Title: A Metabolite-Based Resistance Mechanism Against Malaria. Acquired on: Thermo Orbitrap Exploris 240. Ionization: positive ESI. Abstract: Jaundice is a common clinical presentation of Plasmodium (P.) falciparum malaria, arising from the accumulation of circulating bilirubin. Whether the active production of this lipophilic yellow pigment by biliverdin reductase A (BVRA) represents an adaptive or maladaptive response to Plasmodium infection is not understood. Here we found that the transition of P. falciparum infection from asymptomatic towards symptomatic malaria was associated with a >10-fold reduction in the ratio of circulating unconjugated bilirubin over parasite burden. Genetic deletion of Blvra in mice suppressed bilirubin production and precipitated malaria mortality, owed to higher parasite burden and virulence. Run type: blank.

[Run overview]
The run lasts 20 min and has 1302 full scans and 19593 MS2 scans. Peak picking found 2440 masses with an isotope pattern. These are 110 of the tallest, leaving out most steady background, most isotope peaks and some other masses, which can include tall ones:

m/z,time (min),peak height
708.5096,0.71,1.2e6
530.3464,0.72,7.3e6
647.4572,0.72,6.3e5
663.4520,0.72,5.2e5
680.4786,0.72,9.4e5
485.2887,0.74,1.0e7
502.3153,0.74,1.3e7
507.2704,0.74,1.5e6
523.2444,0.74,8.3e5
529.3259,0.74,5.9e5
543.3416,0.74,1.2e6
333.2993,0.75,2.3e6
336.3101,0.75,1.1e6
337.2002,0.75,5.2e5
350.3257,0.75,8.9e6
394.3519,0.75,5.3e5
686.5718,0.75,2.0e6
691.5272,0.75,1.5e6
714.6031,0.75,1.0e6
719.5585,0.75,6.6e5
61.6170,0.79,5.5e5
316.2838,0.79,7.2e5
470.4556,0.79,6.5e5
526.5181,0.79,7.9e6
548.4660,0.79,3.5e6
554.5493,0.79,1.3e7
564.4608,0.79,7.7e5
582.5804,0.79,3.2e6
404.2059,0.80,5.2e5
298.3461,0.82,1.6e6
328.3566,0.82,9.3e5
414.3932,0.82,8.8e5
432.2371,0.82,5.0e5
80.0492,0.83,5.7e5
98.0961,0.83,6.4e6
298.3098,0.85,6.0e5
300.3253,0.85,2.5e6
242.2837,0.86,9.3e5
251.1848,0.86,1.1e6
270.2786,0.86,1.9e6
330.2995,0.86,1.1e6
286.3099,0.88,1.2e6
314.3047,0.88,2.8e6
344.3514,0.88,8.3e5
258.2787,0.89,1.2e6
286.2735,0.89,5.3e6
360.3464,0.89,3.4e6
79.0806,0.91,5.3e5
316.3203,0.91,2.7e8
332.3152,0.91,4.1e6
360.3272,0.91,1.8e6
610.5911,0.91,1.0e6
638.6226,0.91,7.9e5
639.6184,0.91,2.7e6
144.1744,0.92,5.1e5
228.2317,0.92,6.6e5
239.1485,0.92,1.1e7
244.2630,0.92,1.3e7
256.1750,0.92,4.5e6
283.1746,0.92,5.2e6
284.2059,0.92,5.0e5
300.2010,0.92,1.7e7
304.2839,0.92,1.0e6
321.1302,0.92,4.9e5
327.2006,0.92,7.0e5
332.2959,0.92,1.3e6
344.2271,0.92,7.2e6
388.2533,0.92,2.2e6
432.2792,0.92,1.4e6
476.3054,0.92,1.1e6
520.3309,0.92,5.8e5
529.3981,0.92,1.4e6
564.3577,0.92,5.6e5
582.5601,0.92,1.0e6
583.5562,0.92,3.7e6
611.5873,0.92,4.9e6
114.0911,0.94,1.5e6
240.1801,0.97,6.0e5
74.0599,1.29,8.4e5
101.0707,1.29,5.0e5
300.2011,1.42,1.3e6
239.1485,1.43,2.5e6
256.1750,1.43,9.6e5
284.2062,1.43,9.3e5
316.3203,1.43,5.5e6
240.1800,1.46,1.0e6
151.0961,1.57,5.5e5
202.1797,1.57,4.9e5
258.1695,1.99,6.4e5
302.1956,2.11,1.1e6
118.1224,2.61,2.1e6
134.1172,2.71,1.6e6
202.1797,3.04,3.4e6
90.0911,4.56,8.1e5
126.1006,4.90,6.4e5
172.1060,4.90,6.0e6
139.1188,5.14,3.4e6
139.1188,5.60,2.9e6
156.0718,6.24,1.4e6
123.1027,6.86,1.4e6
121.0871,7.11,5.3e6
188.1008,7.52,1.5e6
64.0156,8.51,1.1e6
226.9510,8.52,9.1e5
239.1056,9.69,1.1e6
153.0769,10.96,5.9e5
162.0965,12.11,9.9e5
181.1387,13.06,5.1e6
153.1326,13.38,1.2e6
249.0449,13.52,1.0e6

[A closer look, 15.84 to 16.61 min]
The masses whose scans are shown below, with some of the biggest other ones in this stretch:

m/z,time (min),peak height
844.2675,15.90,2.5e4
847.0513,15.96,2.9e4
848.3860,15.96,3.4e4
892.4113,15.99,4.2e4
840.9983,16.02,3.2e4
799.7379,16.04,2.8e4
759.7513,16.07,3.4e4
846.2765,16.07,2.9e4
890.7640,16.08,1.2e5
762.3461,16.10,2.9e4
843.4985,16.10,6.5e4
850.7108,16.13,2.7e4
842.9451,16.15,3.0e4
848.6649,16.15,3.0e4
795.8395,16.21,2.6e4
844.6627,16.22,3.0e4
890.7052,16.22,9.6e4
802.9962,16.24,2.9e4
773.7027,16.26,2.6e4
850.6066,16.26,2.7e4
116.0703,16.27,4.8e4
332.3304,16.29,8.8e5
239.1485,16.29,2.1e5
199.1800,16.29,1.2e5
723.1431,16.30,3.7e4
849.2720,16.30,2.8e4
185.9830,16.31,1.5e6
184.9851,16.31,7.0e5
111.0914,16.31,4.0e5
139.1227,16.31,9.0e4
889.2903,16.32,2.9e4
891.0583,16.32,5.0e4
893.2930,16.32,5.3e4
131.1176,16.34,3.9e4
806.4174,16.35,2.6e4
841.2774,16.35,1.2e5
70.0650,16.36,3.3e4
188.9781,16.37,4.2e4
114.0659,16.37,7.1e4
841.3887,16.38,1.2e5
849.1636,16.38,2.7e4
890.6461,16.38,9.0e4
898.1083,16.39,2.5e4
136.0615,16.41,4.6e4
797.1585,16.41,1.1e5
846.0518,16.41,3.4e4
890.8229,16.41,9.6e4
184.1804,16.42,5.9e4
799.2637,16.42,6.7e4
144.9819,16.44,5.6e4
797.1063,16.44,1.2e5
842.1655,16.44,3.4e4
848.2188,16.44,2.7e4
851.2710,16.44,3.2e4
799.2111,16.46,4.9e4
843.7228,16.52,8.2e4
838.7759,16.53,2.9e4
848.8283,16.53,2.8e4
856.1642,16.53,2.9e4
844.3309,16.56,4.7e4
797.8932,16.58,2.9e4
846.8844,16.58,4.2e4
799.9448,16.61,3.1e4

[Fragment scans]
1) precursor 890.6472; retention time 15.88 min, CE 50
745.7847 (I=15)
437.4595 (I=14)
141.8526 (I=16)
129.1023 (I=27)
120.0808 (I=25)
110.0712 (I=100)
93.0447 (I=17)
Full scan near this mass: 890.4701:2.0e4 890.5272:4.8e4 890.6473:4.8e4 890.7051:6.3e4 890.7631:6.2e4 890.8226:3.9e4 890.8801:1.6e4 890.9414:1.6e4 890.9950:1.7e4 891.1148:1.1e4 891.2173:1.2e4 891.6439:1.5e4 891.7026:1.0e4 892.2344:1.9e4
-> Formula: undetermined. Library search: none. The spectrum may be mixed.

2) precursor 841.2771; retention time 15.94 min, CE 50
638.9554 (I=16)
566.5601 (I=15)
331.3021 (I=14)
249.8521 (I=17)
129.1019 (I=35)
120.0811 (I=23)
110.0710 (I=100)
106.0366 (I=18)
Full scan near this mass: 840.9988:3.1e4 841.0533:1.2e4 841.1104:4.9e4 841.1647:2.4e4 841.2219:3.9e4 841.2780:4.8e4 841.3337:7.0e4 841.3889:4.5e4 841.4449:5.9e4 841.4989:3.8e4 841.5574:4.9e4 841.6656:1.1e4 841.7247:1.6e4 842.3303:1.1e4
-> Formula: undetermined. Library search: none. The spectrum may be mixed.

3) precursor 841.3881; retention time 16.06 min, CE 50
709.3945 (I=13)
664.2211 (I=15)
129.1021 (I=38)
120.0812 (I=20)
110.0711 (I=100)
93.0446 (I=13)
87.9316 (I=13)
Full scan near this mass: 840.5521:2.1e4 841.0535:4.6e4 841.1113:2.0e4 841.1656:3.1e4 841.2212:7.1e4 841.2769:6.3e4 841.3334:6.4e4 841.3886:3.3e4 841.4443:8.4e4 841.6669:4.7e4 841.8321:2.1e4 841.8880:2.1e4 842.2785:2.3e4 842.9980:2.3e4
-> Formula: undetermined. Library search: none. The spectrum may be mixed.

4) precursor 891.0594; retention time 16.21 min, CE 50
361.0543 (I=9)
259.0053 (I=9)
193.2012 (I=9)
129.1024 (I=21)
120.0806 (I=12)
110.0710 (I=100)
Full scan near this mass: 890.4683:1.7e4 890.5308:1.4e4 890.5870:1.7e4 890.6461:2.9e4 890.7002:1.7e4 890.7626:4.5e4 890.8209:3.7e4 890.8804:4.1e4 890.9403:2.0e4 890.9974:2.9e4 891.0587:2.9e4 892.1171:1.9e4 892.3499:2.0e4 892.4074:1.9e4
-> Formula: undetermined. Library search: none. The spectrum may be mixed.

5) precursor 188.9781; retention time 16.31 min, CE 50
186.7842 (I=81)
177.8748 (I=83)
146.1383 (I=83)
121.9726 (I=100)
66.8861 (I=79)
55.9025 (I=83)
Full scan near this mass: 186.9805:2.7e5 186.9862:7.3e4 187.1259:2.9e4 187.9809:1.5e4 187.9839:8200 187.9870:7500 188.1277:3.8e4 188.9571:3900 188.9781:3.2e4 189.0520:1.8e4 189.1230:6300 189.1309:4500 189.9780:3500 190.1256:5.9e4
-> Reads as inorganic or metal-containing ion. Confidence 0.65. The spectrum may be mixed.

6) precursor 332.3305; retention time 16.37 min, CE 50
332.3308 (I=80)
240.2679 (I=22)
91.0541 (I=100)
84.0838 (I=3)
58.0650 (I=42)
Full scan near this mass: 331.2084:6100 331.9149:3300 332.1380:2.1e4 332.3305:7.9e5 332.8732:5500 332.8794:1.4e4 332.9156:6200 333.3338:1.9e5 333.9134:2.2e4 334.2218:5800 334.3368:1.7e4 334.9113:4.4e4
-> [M]+ of C23H42N: Benzyl-dimethyl-tetradecylammonium, CCCCCCCCCCCCCC[N+](C)(C)Cc1ccccc1, or an isomer much like it. Confidence 0.96. Likely class: Benzene and substituted derivatives.
Peak formulas, by exact mass:
- 58.0650: C3H8N+
- 91.0541: C7H7+
- 240.2679: C16H34N+ (C7H8 lost)
- 332.3308: precursor

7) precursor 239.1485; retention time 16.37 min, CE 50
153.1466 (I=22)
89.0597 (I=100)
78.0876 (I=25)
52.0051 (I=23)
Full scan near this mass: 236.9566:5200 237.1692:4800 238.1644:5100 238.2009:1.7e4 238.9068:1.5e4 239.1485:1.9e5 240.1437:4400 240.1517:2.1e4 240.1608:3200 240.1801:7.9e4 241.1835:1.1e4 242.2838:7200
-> Composition C10H23O6+; not identified further. Confidence 0.93.
Peak formulas, by exact mass:
- 89.0597: C4H9O2+ (C6H14O4 lost)
Structure candidates for C10H22O6 [M+H]+, most likely first:
- pentaethylene glycol, OCCOCCOCCOCCOCCO: 36%
- other: 64%

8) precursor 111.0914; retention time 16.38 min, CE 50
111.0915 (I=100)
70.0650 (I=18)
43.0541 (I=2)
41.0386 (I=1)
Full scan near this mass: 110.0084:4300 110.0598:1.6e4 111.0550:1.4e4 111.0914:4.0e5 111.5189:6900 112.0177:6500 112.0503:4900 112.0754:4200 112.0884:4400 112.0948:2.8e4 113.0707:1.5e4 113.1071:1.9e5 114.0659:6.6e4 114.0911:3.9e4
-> Composition C6H11N2+; not identified further. Confidence 1.00.
Peak formulas, by exact mass:
- 41.0386: C3H5+ (C3H6N2 lost)
- 43.0541: C3H7+ (C3H4N2 lost)
- 70.0650: C4H8N+ (C2H3N lost)
- 111.0915: precursor

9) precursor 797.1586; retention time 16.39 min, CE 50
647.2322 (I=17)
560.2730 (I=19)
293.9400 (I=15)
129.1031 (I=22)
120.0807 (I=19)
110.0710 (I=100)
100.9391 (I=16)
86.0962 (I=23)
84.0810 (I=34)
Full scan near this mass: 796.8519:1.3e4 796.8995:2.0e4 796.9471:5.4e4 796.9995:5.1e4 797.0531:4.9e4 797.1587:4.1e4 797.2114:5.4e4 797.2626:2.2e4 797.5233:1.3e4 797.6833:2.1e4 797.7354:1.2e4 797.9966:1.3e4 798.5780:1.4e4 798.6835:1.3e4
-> Formula: undetermined. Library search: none. The spectrum may be mixed.

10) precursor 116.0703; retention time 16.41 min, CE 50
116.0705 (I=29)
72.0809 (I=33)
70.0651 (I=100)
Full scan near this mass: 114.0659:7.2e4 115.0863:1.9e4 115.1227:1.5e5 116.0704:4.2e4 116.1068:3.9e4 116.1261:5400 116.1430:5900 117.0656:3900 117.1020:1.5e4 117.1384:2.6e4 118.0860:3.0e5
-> Proline, O=C(O)C1CCCN1; C5H9NO2, [M+H]+. No standard was run. Confidence 0.96.
Peak formulas, by exact mass:
- 70.0651: C4H8N+ pyrrolinium (proline/pyrrolidine immonium)
- 72.0809: C4H10N+ (CO2 lost)
- 116.0705: precursor
Structure candidates for C5H9NO2 [M+H]+, most likely first:
- Proline, O=C(O)C1CCCN1: 96%
- other: 4%

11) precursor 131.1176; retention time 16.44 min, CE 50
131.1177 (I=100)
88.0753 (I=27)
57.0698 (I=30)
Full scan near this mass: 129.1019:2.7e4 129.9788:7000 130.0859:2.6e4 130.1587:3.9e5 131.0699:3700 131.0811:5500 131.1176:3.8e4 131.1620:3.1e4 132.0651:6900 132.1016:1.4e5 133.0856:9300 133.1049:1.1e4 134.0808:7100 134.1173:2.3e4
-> Ion C6H15N2O+, likely [M+H]+ of C6H14N2O; structure open. Confidence 0.85. The spectrum may be mixed.
Peak formulas, by exact mass:
- 57.0698: C4H9+ (C2H6N2O lost)
- 88.0753: C4H10NO+ (C2H5N lost)
- 131.1177: precursor

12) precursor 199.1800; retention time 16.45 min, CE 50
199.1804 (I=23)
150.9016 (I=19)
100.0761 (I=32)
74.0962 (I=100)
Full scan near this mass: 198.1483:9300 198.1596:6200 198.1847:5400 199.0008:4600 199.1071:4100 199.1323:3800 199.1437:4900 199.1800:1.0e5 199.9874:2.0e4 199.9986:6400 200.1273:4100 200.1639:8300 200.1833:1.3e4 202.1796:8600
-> Ion C11H23N2O+, likely [M+H]+ of C11H22N2O; structure open. Confidence 0.89. Likely class: Organic carbonic acids and derivatives.
Peak formulas, by exact mass:
- 74.0962: C4H12N+ (C7H11NO lost)
- 100.0761: C5H10NO+ (C6H13N lost)
- 199.1804: precursor
Structure candidates for C11H22N2O [M+H]+, most likely first:
- 3-cyclohexyl-1,1-diethylurea, CCN(CC)C(=O)NC1CCCCC1: 29%
- other: 71%

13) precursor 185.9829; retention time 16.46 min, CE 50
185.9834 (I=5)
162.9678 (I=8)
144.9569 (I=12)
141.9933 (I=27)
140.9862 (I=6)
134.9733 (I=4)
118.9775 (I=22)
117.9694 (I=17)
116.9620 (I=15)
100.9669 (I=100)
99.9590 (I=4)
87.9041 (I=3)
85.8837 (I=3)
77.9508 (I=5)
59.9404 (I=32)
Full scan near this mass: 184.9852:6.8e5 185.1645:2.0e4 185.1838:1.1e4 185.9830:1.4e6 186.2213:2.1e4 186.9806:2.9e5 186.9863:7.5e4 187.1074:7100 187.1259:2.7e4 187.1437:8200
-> Reads as inorganic or metal-containing ion. Confidence 0.80.

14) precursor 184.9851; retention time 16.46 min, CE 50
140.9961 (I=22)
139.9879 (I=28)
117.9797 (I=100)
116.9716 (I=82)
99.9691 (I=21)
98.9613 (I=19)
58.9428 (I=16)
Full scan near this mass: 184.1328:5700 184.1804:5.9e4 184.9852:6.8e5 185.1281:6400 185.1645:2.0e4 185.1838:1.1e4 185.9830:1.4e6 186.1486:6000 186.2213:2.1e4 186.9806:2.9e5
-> Reads as inorganic or metal-containing ion. Confidence 0.80.

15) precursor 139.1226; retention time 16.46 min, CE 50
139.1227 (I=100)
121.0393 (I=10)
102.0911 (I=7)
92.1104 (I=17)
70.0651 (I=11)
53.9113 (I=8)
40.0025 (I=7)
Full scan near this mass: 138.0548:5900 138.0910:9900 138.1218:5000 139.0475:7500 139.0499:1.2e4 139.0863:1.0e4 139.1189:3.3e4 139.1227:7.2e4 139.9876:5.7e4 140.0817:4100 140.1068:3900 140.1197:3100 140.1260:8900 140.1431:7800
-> Ion formula probably C8H15N2+.

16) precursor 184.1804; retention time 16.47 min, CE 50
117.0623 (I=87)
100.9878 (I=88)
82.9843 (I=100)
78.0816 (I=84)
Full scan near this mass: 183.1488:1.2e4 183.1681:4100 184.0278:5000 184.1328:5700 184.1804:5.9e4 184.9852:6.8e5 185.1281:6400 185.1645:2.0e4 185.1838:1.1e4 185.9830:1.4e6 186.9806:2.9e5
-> Composition C10H22N3+; not identified further. A better scan would help confirm this. Some main peaks are unassigned, so the spectrum may be mixed.

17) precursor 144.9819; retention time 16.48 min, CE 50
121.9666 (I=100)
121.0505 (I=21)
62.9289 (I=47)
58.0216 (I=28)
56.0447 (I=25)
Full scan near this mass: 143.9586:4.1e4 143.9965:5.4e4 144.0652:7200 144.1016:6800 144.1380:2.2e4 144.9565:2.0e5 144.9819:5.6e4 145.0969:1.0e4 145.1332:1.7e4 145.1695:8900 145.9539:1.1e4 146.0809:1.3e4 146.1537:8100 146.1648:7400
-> Reads as inorganic or metal-containing ion. A better scan would help confirm this. Confidence 0.78. The spectrum may be mixed.

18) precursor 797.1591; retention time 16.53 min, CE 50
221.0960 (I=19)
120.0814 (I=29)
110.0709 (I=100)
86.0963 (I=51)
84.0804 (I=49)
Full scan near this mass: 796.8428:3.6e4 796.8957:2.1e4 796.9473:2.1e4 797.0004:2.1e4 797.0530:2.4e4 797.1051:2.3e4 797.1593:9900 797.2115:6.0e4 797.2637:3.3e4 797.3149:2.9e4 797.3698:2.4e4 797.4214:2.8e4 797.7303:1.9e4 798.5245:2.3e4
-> Formula: undetermined. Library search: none. The spectrum may be mixed.

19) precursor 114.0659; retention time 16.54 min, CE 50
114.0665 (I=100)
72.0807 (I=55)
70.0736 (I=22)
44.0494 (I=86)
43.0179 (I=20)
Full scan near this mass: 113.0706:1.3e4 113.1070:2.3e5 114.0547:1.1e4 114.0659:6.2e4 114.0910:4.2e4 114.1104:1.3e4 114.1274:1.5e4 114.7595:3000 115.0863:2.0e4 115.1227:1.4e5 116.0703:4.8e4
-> Ion C4H8N3O+, likely [M+H]+ of C4H7N3O; structure open. Confidence 0.74. The spectrum may be mixed.
Peak formulas, by exact mass:
- 43.0179: C2H3O+ (C2H5N3 lost)
- 44.0494: C2H6N+ (C2H2N2O lost)
- 114.0665: precursor

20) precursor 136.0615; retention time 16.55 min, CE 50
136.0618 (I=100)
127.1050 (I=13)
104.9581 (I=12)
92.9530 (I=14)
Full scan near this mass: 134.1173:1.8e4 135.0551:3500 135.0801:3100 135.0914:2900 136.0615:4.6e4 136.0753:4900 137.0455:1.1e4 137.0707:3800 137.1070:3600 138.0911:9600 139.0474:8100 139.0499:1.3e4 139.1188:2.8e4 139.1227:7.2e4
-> Ion formula probably C5H6N5+. Possibly formed in the source.

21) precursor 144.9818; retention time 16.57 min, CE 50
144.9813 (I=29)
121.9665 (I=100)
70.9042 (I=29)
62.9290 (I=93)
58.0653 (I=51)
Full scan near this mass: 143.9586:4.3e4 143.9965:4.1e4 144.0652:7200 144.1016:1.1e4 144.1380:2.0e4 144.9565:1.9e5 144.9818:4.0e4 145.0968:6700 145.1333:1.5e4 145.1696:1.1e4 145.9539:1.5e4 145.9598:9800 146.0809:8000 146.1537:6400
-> Reads as inorganic or metal-containing ion. Confidence 0.65. The spectrum may be mixed.

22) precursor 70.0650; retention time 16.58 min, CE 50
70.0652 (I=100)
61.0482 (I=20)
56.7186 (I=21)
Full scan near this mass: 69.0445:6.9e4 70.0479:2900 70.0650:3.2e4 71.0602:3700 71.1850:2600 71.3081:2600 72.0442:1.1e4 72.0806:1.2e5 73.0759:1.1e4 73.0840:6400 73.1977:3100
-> Composition C4H8N+; not identified further. Another ion of the same compound would help confirm this.

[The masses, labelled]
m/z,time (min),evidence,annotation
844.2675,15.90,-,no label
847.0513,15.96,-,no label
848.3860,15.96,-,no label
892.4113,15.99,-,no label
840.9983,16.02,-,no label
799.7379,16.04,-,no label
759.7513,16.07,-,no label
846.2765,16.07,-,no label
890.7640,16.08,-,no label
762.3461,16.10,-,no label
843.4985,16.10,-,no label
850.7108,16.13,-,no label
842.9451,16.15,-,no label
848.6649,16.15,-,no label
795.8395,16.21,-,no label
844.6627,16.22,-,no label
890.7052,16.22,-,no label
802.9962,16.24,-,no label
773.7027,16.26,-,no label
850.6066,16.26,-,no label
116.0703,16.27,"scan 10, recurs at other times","Proline, C5H9NO2 [M+H]+ (perhaps background, or a peak's tail)"
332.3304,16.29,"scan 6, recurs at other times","Benzyl-dimethyl-tetradecylammonium or an isomer, C23H42N [M]+, usually a lab contaminant (perhaps background, or a peak's tail)"
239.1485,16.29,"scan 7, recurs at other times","C10H23O6+ (perhaps background, or a peak's tail)"
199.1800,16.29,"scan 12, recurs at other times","probably C11H22N2O [M+H]+ (perhaps background, or a peak's tail)"
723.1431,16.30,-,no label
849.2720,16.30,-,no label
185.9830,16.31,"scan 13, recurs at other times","probably an inorganic or metal-containing ion (perhaps background, or a peak's tail)"
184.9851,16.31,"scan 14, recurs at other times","probably an inorganic or metal-containing ion (perhaps background, or a peak's tail)"
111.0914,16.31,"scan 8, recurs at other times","C6H11N2+ (perhaps background, or a peak's tail)"
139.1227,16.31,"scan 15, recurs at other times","tentatively C8H15N2+ (perhaps background, or a peak's tail)"
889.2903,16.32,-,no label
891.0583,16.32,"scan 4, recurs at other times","no label (perhaps background, or a peak's tail)"
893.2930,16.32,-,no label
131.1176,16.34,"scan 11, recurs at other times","probably C6H14N2O [M+H]+ (the spectrum may be mixed) (perhaps background, or a peak's tail)"
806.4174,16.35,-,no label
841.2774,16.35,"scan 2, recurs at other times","no label (perhaps background, or a peak's tail)"
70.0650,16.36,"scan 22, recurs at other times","probably C4H8N+ (perhaps background, or a peak's tail)"
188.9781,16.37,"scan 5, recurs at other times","probably an inorganic or metal-containing ion (perhaps background, or a peak's tail)"
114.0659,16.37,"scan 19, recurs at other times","probably C4H7N3O [M+H]+ (the spectrum may be mixed) (perhaps background, or a peak's tail)"
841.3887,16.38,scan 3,no label
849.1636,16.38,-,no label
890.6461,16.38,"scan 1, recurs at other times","no label (perhaps background, or a peak's tail)"
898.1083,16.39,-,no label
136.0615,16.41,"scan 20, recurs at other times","tentatively C5H6N5+ (perhaps background, or a peak's tail)"
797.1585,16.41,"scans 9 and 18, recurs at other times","no label (perhaps background, or a peak's tail)"
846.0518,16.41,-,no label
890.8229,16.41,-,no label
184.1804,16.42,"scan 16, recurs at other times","probably C10H22N3+ (the spectrum may be mixed) (perhaps background, or a peak's tail)"
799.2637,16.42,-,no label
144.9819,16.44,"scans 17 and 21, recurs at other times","probably an inorganic or metal-containing ion (perhaps background, or a peak's tail)"
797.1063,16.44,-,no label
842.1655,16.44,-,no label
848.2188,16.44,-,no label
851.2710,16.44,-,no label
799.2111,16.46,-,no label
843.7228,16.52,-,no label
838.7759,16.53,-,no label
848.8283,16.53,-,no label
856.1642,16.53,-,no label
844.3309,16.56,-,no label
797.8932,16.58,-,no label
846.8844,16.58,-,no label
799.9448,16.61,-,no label